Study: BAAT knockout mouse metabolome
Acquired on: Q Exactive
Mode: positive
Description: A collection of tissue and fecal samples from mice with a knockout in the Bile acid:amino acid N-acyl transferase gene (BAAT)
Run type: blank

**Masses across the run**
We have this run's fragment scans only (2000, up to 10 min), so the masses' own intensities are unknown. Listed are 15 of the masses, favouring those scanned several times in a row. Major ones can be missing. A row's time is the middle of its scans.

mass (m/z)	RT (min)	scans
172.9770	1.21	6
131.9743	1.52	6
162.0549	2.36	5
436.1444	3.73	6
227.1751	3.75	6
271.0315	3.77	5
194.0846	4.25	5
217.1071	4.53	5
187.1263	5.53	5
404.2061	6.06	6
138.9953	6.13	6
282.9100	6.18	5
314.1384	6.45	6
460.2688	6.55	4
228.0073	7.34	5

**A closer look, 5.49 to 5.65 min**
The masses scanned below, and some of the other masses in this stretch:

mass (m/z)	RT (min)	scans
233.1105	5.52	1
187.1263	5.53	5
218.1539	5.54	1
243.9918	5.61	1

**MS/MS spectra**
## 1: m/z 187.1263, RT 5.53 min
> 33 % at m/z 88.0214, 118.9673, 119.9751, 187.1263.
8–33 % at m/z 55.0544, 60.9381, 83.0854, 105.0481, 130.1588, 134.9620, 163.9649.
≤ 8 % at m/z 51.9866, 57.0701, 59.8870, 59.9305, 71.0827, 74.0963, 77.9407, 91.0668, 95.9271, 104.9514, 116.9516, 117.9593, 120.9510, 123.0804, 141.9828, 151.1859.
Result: Best ion formula, uncertain: C9H19N2S+. The call may need more than this one scan.

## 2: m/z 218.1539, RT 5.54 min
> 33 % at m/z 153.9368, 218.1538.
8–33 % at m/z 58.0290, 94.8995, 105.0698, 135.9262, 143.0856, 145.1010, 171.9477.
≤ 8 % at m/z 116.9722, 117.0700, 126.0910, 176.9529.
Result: Best ion formula, uncertain: C14H20NO+.

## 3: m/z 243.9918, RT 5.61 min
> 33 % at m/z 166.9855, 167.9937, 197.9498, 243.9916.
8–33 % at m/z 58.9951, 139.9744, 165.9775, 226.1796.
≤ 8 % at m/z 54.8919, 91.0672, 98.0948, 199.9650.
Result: Tentatively 2-(1,3-benzothiazol-2-yldisulfanyl)ethanol, OCCSSc1nc2ccccc2s1 (C9H9NOS3, [M+H]+). Likely class: Benzothiazoles.
Structure candidates for C9H9NOS3 [M+H]+, most likely first: 2-(1,3-benzothiazol-2-yldisulfanyl)ethanol, OCCSSc1nc2ccccc2s1, p=0.68; something else, p=0.32
Fragment ions: 58.9951 = C2H3S+; 139.9744 = C6H4S2+•; 165.9775 = C7H4NS2+ (loss of C2H6OS); 166.9855 = C7H5NS2+•; 167.9937 = C7H6NS2+ (loss of C2H4OS); 197.9498 = C7H4NS3+ (loss of C2H6O); 199.9650 = C7H6NS3+ (loss of C2H4O); 243.9916 = C9H10NOS3+ (precursor)

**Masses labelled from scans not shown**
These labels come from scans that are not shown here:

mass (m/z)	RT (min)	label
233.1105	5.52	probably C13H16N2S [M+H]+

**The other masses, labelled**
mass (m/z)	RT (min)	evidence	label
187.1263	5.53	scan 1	tentatively C9H19N2S+
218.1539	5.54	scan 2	tentatively C14H20NO+
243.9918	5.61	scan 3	tentatively 2-(1,3-benzothiazol-2-yldisulfanyl)ethanol, C9H9NOS3 [M+H]+